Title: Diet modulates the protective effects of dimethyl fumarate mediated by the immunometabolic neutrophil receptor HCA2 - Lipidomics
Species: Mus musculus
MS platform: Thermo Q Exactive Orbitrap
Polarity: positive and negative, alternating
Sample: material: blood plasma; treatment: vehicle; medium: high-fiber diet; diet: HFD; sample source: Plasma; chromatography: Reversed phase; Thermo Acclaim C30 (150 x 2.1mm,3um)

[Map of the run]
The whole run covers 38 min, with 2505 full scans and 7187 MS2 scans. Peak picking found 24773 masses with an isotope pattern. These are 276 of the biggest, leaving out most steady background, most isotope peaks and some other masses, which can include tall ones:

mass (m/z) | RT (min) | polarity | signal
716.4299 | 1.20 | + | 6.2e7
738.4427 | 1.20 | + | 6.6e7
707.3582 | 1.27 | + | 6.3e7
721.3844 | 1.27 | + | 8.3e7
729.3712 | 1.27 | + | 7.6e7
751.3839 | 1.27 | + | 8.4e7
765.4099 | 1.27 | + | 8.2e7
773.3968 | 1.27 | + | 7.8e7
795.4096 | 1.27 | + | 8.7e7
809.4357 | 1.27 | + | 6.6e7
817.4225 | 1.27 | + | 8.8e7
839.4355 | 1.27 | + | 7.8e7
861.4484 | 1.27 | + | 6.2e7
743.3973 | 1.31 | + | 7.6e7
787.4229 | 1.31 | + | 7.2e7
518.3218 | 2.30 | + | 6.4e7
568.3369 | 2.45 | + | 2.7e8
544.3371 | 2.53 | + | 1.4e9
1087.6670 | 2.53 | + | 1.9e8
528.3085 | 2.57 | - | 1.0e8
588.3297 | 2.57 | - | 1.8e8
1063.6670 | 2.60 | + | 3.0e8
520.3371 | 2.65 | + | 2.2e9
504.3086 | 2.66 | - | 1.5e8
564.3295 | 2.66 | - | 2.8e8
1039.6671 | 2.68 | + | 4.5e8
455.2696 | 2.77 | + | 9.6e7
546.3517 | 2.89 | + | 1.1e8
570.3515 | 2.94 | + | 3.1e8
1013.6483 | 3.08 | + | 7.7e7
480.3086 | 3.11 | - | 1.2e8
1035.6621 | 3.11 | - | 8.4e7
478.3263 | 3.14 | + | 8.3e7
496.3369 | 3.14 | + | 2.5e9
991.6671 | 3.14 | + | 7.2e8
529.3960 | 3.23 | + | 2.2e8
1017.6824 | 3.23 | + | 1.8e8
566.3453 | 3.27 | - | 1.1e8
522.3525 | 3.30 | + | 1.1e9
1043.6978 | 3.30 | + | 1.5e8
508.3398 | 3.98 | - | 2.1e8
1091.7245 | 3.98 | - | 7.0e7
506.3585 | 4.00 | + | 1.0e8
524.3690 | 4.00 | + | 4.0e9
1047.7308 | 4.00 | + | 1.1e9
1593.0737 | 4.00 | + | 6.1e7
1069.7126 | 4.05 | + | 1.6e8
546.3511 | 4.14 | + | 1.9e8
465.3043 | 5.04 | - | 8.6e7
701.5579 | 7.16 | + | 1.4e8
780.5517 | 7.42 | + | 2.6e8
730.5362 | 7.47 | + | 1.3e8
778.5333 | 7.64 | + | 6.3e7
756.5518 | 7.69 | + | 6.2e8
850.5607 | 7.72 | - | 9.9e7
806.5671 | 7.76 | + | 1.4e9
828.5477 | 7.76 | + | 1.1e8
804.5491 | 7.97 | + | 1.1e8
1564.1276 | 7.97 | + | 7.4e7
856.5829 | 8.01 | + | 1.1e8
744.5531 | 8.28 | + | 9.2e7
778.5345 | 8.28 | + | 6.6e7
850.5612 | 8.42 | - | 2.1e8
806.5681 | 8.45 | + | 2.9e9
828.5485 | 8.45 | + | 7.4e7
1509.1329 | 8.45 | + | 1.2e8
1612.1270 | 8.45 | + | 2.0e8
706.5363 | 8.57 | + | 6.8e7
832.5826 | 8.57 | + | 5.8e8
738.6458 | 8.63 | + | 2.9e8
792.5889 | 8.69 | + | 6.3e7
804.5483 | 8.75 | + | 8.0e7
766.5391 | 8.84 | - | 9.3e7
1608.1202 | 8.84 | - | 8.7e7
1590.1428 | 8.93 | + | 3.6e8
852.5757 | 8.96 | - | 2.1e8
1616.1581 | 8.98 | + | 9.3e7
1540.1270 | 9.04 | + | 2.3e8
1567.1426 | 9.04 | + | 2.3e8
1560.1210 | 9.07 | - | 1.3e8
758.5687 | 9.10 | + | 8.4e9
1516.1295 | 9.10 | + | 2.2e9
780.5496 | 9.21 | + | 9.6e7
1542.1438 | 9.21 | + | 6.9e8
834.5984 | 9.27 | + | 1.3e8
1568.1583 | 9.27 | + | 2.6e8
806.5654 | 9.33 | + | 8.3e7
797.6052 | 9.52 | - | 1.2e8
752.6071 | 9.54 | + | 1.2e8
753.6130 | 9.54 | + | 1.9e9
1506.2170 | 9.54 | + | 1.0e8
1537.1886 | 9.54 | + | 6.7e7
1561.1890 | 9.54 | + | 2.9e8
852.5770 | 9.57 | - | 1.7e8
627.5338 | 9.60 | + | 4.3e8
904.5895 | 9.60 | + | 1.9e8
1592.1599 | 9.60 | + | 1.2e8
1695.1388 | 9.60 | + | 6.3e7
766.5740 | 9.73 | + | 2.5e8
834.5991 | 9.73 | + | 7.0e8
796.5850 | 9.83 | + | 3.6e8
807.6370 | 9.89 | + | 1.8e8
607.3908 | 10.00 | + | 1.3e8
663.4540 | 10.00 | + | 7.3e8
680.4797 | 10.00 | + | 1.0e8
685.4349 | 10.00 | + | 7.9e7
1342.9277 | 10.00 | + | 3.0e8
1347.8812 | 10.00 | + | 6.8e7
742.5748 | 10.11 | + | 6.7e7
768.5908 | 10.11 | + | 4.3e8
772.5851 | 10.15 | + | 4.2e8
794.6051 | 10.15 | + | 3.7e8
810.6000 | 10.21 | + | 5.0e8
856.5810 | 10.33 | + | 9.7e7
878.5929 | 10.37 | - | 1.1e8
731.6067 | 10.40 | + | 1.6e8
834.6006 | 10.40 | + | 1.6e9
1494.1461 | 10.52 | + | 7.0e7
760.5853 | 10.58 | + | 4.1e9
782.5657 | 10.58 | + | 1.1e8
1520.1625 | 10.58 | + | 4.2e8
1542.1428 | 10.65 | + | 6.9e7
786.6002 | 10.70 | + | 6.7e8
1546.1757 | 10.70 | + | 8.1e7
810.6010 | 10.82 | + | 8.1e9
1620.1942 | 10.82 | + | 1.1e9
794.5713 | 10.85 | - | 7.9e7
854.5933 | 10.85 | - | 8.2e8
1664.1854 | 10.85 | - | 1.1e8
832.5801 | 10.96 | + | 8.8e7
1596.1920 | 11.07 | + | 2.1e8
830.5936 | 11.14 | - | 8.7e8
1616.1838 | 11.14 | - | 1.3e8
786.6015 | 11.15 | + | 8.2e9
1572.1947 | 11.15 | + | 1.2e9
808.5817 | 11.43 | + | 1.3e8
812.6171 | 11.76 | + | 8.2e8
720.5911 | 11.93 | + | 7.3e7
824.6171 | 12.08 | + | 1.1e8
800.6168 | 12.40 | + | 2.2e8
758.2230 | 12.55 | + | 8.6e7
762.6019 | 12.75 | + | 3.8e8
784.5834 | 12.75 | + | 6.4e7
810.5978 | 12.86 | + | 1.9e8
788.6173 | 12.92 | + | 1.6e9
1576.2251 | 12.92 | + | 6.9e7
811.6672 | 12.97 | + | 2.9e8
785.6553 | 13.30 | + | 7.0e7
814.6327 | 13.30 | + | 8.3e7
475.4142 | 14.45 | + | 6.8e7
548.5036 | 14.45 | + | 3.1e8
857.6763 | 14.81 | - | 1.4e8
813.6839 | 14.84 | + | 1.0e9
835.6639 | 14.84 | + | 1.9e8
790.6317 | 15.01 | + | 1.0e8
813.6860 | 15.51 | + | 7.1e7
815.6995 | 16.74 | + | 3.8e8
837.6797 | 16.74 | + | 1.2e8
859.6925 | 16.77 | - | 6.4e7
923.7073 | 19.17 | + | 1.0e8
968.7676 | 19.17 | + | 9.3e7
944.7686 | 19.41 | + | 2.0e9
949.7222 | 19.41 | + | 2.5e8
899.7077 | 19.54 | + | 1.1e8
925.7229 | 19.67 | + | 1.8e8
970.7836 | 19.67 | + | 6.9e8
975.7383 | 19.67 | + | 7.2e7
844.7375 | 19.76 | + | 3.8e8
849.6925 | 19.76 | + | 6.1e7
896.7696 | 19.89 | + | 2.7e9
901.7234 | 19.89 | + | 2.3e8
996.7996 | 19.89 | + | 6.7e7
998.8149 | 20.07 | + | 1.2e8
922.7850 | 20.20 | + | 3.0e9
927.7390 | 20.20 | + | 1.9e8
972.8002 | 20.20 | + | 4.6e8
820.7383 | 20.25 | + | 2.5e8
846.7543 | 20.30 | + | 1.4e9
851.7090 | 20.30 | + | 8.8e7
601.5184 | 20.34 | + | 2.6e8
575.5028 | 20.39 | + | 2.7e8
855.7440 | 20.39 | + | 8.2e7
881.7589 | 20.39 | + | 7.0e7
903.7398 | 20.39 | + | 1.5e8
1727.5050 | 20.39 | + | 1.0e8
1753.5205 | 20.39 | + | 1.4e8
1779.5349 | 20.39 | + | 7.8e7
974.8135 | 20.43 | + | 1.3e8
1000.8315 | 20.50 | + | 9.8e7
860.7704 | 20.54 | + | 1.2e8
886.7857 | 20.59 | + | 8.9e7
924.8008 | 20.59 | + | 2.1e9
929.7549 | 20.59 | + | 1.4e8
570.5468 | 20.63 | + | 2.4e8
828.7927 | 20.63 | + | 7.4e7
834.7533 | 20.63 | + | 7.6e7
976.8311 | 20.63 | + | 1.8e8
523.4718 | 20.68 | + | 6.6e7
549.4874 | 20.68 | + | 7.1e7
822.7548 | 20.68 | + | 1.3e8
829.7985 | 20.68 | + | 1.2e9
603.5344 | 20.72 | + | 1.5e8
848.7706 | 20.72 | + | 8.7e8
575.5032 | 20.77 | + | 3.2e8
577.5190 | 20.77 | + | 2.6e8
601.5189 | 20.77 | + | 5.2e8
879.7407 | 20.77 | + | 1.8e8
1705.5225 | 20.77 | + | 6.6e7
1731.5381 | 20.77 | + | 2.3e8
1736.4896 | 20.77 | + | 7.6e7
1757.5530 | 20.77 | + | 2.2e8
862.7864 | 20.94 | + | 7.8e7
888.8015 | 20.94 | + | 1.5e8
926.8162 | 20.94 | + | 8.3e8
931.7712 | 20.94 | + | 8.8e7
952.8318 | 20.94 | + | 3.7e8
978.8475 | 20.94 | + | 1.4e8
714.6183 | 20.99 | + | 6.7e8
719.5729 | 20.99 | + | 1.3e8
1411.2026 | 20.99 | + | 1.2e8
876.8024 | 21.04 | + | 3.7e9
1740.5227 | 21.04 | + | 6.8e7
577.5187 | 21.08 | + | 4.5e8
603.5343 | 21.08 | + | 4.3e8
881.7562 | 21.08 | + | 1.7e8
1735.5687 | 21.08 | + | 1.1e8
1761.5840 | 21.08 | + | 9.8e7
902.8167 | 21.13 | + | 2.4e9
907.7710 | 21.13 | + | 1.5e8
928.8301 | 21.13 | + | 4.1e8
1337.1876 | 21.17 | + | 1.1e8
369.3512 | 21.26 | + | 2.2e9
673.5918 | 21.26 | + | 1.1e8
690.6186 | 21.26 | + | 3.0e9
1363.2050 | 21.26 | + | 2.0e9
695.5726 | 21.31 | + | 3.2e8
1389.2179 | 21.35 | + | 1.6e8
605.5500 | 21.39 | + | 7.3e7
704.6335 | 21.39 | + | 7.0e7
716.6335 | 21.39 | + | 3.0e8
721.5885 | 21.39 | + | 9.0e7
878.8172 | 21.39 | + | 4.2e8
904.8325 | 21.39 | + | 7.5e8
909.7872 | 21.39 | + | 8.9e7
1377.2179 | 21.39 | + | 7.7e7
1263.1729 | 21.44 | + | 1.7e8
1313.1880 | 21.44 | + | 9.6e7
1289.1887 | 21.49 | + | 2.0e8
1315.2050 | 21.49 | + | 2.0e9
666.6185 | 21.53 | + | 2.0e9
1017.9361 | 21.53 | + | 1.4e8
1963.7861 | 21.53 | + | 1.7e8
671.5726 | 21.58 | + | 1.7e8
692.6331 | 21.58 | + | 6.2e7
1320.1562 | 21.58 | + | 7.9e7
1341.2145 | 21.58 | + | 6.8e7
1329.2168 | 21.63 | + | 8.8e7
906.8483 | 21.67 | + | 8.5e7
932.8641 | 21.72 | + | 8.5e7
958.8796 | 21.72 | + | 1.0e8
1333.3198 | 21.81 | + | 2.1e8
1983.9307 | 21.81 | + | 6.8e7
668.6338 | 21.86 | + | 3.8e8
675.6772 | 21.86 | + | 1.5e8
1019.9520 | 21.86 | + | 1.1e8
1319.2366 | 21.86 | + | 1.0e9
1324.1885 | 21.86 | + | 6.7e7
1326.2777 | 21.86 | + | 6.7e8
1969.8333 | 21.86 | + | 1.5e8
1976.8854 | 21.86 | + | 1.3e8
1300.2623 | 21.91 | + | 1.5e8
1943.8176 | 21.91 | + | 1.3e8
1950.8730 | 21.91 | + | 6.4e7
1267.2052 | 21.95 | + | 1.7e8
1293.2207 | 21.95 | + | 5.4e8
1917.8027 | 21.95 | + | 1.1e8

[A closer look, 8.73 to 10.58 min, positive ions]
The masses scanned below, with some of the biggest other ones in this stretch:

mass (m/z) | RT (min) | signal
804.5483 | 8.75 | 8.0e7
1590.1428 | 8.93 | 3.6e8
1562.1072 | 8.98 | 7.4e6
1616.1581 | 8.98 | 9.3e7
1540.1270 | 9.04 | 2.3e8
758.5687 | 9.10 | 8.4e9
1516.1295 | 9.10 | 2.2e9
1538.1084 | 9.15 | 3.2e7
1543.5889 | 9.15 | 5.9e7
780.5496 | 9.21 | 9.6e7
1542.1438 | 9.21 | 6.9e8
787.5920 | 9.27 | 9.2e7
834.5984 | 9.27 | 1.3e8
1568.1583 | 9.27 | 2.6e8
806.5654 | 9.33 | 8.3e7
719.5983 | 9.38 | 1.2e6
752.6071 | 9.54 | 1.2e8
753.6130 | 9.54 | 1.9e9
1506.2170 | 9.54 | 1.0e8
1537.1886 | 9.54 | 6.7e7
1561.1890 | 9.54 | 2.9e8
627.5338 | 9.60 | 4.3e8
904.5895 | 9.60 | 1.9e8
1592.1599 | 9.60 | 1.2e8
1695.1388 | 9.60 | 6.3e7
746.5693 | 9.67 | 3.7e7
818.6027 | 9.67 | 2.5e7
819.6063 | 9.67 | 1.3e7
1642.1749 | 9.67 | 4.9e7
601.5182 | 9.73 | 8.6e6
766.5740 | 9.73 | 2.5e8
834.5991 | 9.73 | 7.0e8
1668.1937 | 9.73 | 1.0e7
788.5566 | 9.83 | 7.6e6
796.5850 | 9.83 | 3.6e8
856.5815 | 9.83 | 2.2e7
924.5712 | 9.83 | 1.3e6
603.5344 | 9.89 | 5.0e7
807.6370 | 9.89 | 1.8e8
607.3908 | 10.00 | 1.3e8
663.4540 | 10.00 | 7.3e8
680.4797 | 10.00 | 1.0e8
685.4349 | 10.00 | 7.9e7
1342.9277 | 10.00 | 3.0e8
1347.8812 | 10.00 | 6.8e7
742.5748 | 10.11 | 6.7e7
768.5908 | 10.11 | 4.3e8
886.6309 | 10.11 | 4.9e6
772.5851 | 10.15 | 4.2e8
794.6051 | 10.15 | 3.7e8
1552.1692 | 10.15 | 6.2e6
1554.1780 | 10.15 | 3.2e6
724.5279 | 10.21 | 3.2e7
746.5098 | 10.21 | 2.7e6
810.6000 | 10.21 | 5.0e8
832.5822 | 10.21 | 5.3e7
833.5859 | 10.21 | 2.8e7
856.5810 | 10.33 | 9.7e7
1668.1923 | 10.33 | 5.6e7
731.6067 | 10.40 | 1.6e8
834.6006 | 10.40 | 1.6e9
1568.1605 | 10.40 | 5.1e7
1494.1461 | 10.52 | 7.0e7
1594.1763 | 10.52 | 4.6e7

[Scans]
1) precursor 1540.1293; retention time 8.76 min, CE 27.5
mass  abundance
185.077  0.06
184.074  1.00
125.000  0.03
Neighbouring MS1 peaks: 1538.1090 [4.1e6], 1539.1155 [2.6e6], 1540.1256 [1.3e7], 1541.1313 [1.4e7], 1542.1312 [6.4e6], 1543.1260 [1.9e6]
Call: Ion formula probably C86H161N2O16P2+.
Peak formulas, by exact mass:
- 184.074: C5H15NO4P+

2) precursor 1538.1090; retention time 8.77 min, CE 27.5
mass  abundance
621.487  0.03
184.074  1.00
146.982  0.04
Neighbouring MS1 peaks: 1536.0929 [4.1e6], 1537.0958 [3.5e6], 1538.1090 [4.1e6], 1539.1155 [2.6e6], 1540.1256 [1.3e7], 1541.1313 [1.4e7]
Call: [2M+Na]+ of PC 34:2, C42H80NO8P. This ion alone may not settle the call. (p = 0.92)

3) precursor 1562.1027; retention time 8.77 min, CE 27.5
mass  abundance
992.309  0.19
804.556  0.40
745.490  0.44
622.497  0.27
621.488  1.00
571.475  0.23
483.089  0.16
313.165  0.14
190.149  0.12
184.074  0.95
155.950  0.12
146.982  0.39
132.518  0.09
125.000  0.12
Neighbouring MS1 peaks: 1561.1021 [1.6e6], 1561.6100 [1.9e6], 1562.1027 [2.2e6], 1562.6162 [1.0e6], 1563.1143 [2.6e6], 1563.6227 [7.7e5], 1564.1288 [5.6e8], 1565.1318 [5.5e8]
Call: Ion formula probably C86H160N2NaO16P2+. This ion alone may not settle the call. Some main peaks are unassigned, so the spectrum may be mixed.

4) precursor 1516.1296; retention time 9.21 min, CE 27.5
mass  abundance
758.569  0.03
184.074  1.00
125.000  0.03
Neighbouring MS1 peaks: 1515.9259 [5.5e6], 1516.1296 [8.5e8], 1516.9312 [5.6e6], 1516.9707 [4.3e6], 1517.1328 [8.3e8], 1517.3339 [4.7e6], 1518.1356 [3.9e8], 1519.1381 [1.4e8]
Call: This mass peaks at the same time as that of scan 2, and together they fit one molecule, C42H80NO8P, as [2M+Na]+ there and [2M+H]+ here. [2M+H]+ of PC 34:2, C42H80NO8P. This ion alone may not settle the call. (p = 0.92).
Peak formulas, by exact mass:
- 184.074: C5H15NO4P+

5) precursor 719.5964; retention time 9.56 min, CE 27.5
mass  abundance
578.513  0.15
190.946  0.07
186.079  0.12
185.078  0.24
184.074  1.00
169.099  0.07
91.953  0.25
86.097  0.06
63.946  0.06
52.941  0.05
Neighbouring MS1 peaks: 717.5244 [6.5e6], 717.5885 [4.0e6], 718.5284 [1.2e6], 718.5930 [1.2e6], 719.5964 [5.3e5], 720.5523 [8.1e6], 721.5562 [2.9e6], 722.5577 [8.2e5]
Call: Probably SM 35:1;O2, C40H81N2O6P, as [M+H]+. The selected precursor is its M+2 isotope peak. (p = 0.87)

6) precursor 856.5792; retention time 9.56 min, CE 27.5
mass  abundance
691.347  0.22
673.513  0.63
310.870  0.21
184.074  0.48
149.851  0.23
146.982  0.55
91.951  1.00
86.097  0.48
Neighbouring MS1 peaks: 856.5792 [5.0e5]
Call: Ion formula probably C48H84NNaO8P+. This scan alone may not settle the call. (p = 0.81).
Peak formulas, by exact mass:
- 146.982: C2H5NaO4P+
- 86.097: C5H12N+

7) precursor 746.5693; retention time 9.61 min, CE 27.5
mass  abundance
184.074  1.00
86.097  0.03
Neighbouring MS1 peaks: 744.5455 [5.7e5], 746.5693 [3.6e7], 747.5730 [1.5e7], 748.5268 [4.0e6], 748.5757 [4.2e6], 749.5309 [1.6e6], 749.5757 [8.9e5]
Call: Ion C41H81NO8P+, likely [M+H]+ of C41H80NO8P; structure open. (p = 0.97).
Peak formulas, by exact mass:
- 184.074: C5H15NO4P+

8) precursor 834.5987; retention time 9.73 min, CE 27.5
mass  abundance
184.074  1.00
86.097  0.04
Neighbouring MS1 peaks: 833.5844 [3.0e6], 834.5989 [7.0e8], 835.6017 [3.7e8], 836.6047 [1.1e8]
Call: [M+H]+ of PC 40:6, C48H84NO8P. (p = 0.98).
Peak formulas, by exact mass:
- 184.074: C5H15NO4P+
- 86.097: C5H12N+

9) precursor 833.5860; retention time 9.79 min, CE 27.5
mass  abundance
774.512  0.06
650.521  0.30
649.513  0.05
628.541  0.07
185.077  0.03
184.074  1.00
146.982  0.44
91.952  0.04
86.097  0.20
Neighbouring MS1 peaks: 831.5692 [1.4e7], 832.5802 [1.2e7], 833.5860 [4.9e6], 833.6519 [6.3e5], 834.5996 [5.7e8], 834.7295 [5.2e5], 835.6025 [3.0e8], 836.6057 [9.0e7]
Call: The ion is C46H84NNaO8P+. The selected precursor is its M+1 isotope peak. (p = 0.94)

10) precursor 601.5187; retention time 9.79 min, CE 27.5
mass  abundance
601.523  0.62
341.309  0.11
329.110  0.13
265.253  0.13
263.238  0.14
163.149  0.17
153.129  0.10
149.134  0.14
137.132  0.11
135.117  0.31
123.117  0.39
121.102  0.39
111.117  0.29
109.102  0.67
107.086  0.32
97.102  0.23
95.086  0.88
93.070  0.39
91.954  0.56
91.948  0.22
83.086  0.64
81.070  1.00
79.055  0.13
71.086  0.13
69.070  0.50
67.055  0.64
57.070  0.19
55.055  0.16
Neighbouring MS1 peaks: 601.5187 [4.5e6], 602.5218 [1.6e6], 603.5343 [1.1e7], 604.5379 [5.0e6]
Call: Ion C39H69O4+, likely [M+H-H2O]+ of C39H70O5; structure open. (p = 0.88).
Peak formulas, by exact mass:
- 601.523: C39H69O4+ (precursor)
- 265.253: C18H33O+
- 263.238: C18H31O+
- 163.149: C12H19+
- 153.129: C10H17O+
- 149.134: C11H17+
- 137.132: C10H17+
- 135.117: C10H15+
- 123.117: C9H15+
- 121.102: C9H13+
- 111.117: C8H15+
- 109.102: C8H13+
- 107.086: C8H11+
- 97.102: C7H13+
- 95.086: C7H11+
- 93.070: C7H9+
- 83.086: C6H11+
- 81.070: C6H9+
- 79.055: C6H7+
- 71.086: C5H11+
- 69.070: C5H9+
- 67.055: C5H7+
- 57.070: C4H9+
- 55.055: C4H7+

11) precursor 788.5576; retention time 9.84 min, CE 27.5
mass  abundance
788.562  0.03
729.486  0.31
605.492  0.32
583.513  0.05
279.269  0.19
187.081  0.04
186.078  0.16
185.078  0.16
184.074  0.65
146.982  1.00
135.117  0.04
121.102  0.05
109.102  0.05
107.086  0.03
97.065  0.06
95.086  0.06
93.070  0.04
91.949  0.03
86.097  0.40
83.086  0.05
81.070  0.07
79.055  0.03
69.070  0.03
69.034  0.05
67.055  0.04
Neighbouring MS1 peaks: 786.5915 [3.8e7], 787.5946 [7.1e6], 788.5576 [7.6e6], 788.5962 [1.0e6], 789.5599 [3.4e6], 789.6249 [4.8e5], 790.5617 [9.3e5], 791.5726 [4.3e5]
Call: Probably PC O-36:5, C44H80NO7P, as [M+Na]+. (p = 0.80).
Peak formulas, by exact mass:
- 788.562: C44H80NNaO7P+ (precursor)
- 729.486: C41H71NaO7P+ (loss of C3H9N)
- 146.982: C2H5NaO4P+
- 121.102: C9H13+
- 109.102: C8H13+
- 97.065: C6H9O+
- 95.086: C7H11+
- 93.070: C7H9+
- 86.097: C5H12N+
- 83.086: C6H11+
- 81.070: C6H9+
- 69.034: C4H5O+
- 67.055: C5H7+

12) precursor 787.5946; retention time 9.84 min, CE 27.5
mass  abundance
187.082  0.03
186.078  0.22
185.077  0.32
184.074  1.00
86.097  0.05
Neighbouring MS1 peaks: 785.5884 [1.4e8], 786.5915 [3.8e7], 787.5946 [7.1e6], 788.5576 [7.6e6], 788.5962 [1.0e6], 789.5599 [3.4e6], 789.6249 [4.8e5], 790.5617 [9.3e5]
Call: Ion formula probably C43H84N2O8P+. This ion alone may not settle the call. (p = 0.83).
Peak formulas, by exact mass:
- 184.074: C5H15NO4P+
- 86.097: C5H12N+

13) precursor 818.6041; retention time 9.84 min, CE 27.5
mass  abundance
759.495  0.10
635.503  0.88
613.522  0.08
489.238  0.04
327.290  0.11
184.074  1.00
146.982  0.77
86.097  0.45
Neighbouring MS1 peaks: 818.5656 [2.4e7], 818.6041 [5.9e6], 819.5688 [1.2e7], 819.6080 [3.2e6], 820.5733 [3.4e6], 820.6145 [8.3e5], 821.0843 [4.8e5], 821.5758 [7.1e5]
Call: Probably PC O-40:7, C48H84NO7P, as [M+H]+. (p = 0.74) The spectrum may be mixed.
Peak formulas, by exact mass:
- 613.522: C40H69O4+
- 327.290: C20H39O3+
- 184.074: C5H15NO4P+
- 86.097: C5H12N+

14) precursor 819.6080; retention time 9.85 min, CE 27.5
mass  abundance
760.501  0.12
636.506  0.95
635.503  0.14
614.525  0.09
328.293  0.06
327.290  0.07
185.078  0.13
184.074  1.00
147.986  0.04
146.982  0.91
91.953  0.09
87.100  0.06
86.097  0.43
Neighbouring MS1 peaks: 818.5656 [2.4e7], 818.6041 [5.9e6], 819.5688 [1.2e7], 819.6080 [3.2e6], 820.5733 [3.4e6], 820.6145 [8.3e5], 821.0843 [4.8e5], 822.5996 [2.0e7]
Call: Probably PC O-40:7, C48H84NO7P, as [M+H]+. The selected precursor is its M+1 isotope peak. (p = 0.78) The spectrum may be mixed.

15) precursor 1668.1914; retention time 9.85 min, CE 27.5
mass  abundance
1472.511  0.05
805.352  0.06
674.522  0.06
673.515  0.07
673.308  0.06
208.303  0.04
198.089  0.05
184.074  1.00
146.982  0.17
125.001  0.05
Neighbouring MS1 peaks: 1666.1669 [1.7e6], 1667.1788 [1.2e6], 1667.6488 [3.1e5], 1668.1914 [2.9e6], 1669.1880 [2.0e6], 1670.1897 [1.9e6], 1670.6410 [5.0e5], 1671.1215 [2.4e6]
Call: Comes out with scan 8, and together they fit one molecule, C48H84NO8P, as [M+H]+ there and [2M+H]+ here. A weak lead: PC 40:6, C48H84NO8P, [2M+H]+. This ion alone may not settle the call. (p = 0.57).
Peak formulas, by exact mass:
- 198.089: C6H17NO4P+
- 184.074: C5H15NO4P+
- 125.001: C2H6O4P+

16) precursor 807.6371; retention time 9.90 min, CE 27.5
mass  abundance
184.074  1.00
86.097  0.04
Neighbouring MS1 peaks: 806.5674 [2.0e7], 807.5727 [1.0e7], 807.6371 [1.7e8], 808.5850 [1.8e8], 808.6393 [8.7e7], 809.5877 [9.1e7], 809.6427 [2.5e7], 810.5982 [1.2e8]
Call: [M+H]+ of SM 42:5;O2, C47H87N2O6P. This ion alone may not settle the call. (p = 0.90).
Peak formulas, by exact mass:
- 184.074: C5H15NO4P+
- 86.097: C5H12N+

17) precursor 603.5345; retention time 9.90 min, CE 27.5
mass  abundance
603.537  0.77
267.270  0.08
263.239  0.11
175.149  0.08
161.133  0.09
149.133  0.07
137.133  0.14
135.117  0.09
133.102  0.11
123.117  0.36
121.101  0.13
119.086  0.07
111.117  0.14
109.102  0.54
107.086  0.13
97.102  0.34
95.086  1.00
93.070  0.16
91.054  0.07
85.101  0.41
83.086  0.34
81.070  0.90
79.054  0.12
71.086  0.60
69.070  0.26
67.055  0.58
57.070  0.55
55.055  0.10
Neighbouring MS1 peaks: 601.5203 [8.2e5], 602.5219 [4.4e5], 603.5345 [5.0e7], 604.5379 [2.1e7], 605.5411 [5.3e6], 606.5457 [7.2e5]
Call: Ion C39H71O4+, likely [M+H-H2O]+ of C39H72O5; structure open. (p = 0.86). Likely class: Glycerolipids.
Peak formulas, by exact mass:
- 603.537: C39H71O4+ (precursor)
- 267.270: C18H35O+
- 263.239: C18H31O+
- 175.149: C13H19+
- 161.133: C12H17+
- 149.133: C11H17+
- 137.133: C10H17+
- 135.117: C10H15+
- 133.102: C10H13+
- 123.117: C9H15+
- 121.101: C9H13+
- 119.086: C9H11+
- 111.117: C8H15+
- 109.102: C8H13+
- 107.086: C8H11+
- 97.102: C7H13+
- 95.086: C7H11+
- 93.070: C7H9+
- 91.054: C7H7+
- 85.101: C6H13+
- 83.086: C6H11+
- 81.070: C6H9+
- 79.054: C6H7+
- 71.086: C5H11+
- 69.070: C5H9+
- 67.055: C5H7+
- 57.070: C4H9+
- 55.055: C4H7+

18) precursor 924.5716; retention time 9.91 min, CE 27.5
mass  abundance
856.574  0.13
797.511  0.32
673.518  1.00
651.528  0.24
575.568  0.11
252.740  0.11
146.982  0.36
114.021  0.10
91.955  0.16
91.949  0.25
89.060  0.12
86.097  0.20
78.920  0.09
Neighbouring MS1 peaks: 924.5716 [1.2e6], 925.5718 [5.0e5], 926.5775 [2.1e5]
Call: Low-mass fragments fit 89.060 C4H9O2+, 86.097 C5H12N+. Possible markers: 86.097 (leucine or isoleucine immonium).

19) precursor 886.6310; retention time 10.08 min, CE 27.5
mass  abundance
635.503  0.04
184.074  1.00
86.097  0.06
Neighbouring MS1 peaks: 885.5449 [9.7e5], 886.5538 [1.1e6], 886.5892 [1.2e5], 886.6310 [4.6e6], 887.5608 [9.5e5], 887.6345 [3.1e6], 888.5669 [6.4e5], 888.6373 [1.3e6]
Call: PC 44:8, C52H88NO8P, [M+H]+; phosphatidylcholine by its class-specific fragments.
Peak formulas, by exact mass:
- 184.074: C5H15NO4P+
- 86.097: C5H12N+

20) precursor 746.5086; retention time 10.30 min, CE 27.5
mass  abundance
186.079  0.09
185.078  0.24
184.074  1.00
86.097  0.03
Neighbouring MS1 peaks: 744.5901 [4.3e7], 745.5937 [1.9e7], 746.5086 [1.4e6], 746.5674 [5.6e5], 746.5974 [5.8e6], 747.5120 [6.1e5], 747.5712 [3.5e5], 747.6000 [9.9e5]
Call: The ion is C41H74NNaO7P+. This ion alone may not settle the call. (p = 0.96)

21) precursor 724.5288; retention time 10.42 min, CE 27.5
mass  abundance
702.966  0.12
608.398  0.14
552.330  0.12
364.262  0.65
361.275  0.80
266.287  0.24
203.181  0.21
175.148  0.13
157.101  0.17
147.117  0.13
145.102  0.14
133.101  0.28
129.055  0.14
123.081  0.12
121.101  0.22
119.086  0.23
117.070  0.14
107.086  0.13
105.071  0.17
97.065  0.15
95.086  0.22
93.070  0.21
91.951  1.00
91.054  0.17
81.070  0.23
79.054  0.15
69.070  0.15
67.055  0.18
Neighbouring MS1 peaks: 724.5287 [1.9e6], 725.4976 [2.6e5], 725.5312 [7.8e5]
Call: The ion is C41H75NO7P+. (p = 0.99).
Peak formulas, by exact mass:
- 364.262: C18H39NO4P+
- 361.275: C23H37O3+
- 266.287: C18H36N+
- 203.181: C15H23+
- 175.148: C13H19+
- 157.101: C12H13+
- 147.117: C11H15+
- 145.102: C11H13+
- 133.101: C10H13+
- 129.055: C6H9O3+
- 123.081: C8H11O+
- 121.101: C9H13+
- 119.086: C9H11+
- 117.070: C9H9+
- 107.086: C8H11+
- 105.071: C8H9+
- 97.065: C6H9O+
- 95.086: C7H11+
- 93.070: C7H9+
- 91.054: C7H7+
- 81.070: C6H9+
- 79.054: C6H7+
- 69.070: C5H9+
- 67.055: C5H7+

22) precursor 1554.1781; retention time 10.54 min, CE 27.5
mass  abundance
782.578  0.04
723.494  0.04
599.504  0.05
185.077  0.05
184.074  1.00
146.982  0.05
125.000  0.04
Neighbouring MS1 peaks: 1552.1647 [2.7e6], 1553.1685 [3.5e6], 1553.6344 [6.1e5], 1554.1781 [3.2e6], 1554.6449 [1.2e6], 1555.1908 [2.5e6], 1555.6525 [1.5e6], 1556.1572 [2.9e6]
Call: Ion formula probably C83H165N4O17P2+. The selected precursor is its M+2 isotope peak. (p = 0.66)

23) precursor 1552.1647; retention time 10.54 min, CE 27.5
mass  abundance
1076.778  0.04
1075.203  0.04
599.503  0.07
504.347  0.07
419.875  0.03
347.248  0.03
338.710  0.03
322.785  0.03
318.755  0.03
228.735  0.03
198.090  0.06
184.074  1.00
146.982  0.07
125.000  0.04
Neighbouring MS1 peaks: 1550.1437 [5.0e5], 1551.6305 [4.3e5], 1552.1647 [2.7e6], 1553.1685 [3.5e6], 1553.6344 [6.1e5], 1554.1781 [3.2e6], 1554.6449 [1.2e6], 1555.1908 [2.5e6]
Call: [M+H]+ of C83H164N4O17P2; a weak lead is CCCCCCCCCCCCCC(=O)NC(COCCC(CCCCCCC)OC(=O)CCCCCCCCCCC)COP(=O)(O)OCCNC(=O)NCCOP(=O)(O)OCC(COCCC(CCCCCCC)OC(=O)CCCCCCCCCCC)NC(=O)CCCCCCCCCCCCC or something close to it. This scan alone may not settle the call. (p = 0.54).
Peak formulas, by exact mass:
- 198.090: C6H17NO4P+
- 184.074: C5H15NO4P+

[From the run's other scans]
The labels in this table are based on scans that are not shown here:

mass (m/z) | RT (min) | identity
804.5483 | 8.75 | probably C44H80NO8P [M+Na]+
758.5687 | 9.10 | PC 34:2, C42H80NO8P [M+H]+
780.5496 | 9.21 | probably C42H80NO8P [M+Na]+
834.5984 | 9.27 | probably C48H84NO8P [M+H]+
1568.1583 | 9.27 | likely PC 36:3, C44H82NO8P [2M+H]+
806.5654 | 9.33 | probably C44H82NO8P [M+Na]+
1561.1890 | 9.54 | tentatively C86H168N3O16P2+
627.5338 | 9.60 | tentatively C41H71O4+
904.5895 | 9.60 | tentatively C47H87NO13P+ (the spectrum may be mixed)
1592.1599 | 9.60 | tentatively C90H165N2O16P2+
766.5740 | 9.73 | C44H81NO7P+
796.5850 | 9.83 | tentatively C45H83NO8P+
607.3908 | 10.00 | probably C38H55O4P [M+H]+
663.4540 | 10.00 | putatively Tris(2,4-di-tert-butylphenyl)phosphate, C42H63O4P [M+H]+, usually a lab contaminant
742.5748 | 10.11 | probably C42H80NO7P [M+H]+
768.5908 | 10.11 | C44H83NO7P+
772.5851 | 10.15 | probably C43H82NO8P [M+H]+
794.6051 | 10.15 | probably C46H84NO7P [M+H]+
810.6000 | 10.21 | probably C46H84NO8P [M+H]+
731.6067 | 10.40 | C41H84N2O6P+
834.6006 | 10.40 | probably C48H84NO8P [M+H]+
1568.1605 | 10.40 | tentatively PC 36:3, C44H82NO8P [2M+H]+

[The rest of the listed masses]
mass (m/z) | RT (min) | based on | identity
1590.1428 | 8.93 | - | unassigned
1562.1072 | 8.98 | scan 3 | tentatively C86H160N2NaO16P2+ (the spectrum may be mixed)
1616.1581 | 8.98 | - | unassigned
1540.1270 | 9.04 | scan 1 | tentatively C86H161N2O16P2+
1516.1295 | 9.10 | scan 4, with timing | probably [2M+H]+ of the molecule that gives 758.5687 (PC 34:2)
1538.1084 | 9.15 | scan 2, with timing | probably [2M+Na]+ of the molecule that gives 758.5687 (PC 34:2)
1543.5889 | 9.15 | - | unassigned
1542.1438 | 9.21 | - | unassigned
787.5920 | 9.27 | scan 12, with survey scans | probably an isotope peak of 784.5835, and not the ion that its scan alone suggests
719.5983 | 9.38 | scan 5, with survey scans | probably an isotope peak of 717.5907
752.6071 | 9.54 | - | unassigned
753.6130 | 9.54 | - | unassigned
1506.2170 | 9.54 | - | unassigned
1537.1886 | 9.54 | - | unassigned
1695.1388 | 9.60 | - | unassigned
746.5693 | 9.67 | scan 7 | probably C41H80NO8P [M+H]+
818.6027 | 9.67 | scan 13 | likely PC O-40:7, C48H84NO7P [M+H]+ (the spectrum may be mixed)
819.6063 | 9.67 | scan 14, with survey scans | probably an isotope peak of 818.6027
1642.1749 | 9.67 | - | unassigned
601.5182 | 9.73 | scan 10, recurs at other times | probably C39H70O5 [M+H-H2O]+ (perhaps background, or a peak's tail)
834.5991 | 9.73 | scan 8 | PC 40:6, C48H84NO8P [M+H]+
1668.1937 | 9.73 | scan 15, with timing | probably [2M+H]+ of the molecule that gives 834.5991 (PC 40:6)
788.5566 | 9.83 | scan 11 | likely PC O-36:5, C44H80NO7P [M+Na]+
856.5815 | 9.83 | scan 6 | tentatively C48H84NNaO8P+
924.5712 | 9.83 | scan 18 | unassigned
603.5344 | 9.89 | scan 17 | probably C39H72O5 [M+H-H2O]+
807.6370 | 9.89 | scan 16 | likely SM 42:5;O2, C47H87N2O6P [M+H]+
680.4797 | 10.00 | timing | probably [M+NH4]+ of the molecule that gives 663.4540 (putatively Tris(2,4-di-tert-butylphenyl)phosphate), usually a lab contaminant
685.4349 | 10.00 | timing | probably [M+Na]+ of the molecule that gives 663.4540 (putatively Tris(2,4-di-tert-butylphenyl)phosphate), usually a lab contaminant
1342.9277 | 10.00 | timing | probably [2M+NH4]+ of the molecule that gives 663.4540 (putatively Tris(2,4-di-tert-butylphenyl)phosphate), usually a lab contaminant
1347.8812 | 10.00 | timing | probably [2M+Na]+ of the molecule that gives 663.4540 (putatively Tris(2,4-di-tert-butylphenyl)phosphate), usually a lab contaminant
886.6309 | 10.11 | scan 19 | PC 44:8, C52H88NO8P [M+H]+
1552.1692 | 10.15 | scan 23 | tentatively CCCCCCCCCCCCCC(=O)NC(COCCC(CCCCCCC)OC(=O)CCCCCCCCCCC)COP(=O)(O)OCCNC(=O)NCCOP(=O)(O)OCC(COCCC(CCCCCCC)OC(=O)CCCCCCCCCCC)NC(=O)CCCCCCCCCCCCC or an isomer, C83H164N4O17P2 [M+H]+
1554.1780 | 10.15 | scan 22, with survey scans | probably an isotope peak of 1552.1692
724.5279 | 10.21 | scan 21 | C41H75NO7P+
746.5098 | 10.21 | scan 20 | probably C41H74NNaO7P+
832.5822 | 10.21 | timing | probably [M+Na]+ of the molecule that gives 810.6000 (C46H84NO8P)
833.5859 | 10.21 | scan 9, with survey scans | probably an isotope peak of 832.5822
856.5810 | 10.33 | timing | probably [M+Na]+ of the molecule that gives 834.6006 (C48H84NO8P)
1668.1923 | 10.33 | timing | probably [2M+H]+ of the molecule that gives 834.6006 (C48H84NO8P)
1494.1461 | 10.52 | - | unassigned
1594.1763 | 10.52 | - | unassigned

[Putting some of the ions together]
- At 9.10 min, 3 masses probably come from one molecule, PC 34:2 (C42H80NO8P): 758.5687 [M+H]+, 1516.1295 [2M+H]+ and 1538.1084 [2M+Na]+.
- At 9.73 min, 2 masses probably come from one molecule, PC 40:6 (C48H84NO8P): 834.5991 [M+H]+ and 1668.1937 [2M+H]+.
- At 10.00 min, 5 masses probably come from one molecule, putatively Tris(2,4-di-tert-butylphenyl)phosphate (C42H63O4P), usually a lab contaminant: 663.4540 [M+H]+, 685.4349 [M+Na]+, 680.4797 [M+NH4]+, 1347.8812 [2M+Na]+ and 1342.9277 [2M+NH4]+.
- At 10.21 min, 2 masses probably come from one molecule, C46H84NO8P: 810.6000 [M+H]+ and 832.5822 [M+Na]+.
- At 10.40 min, 3 masses probably come from one molecule, C48H84NO8P: 834.6006 [M+H]+, 856.5810 [M+Na]+ and 1668.1923 [2M+H]+.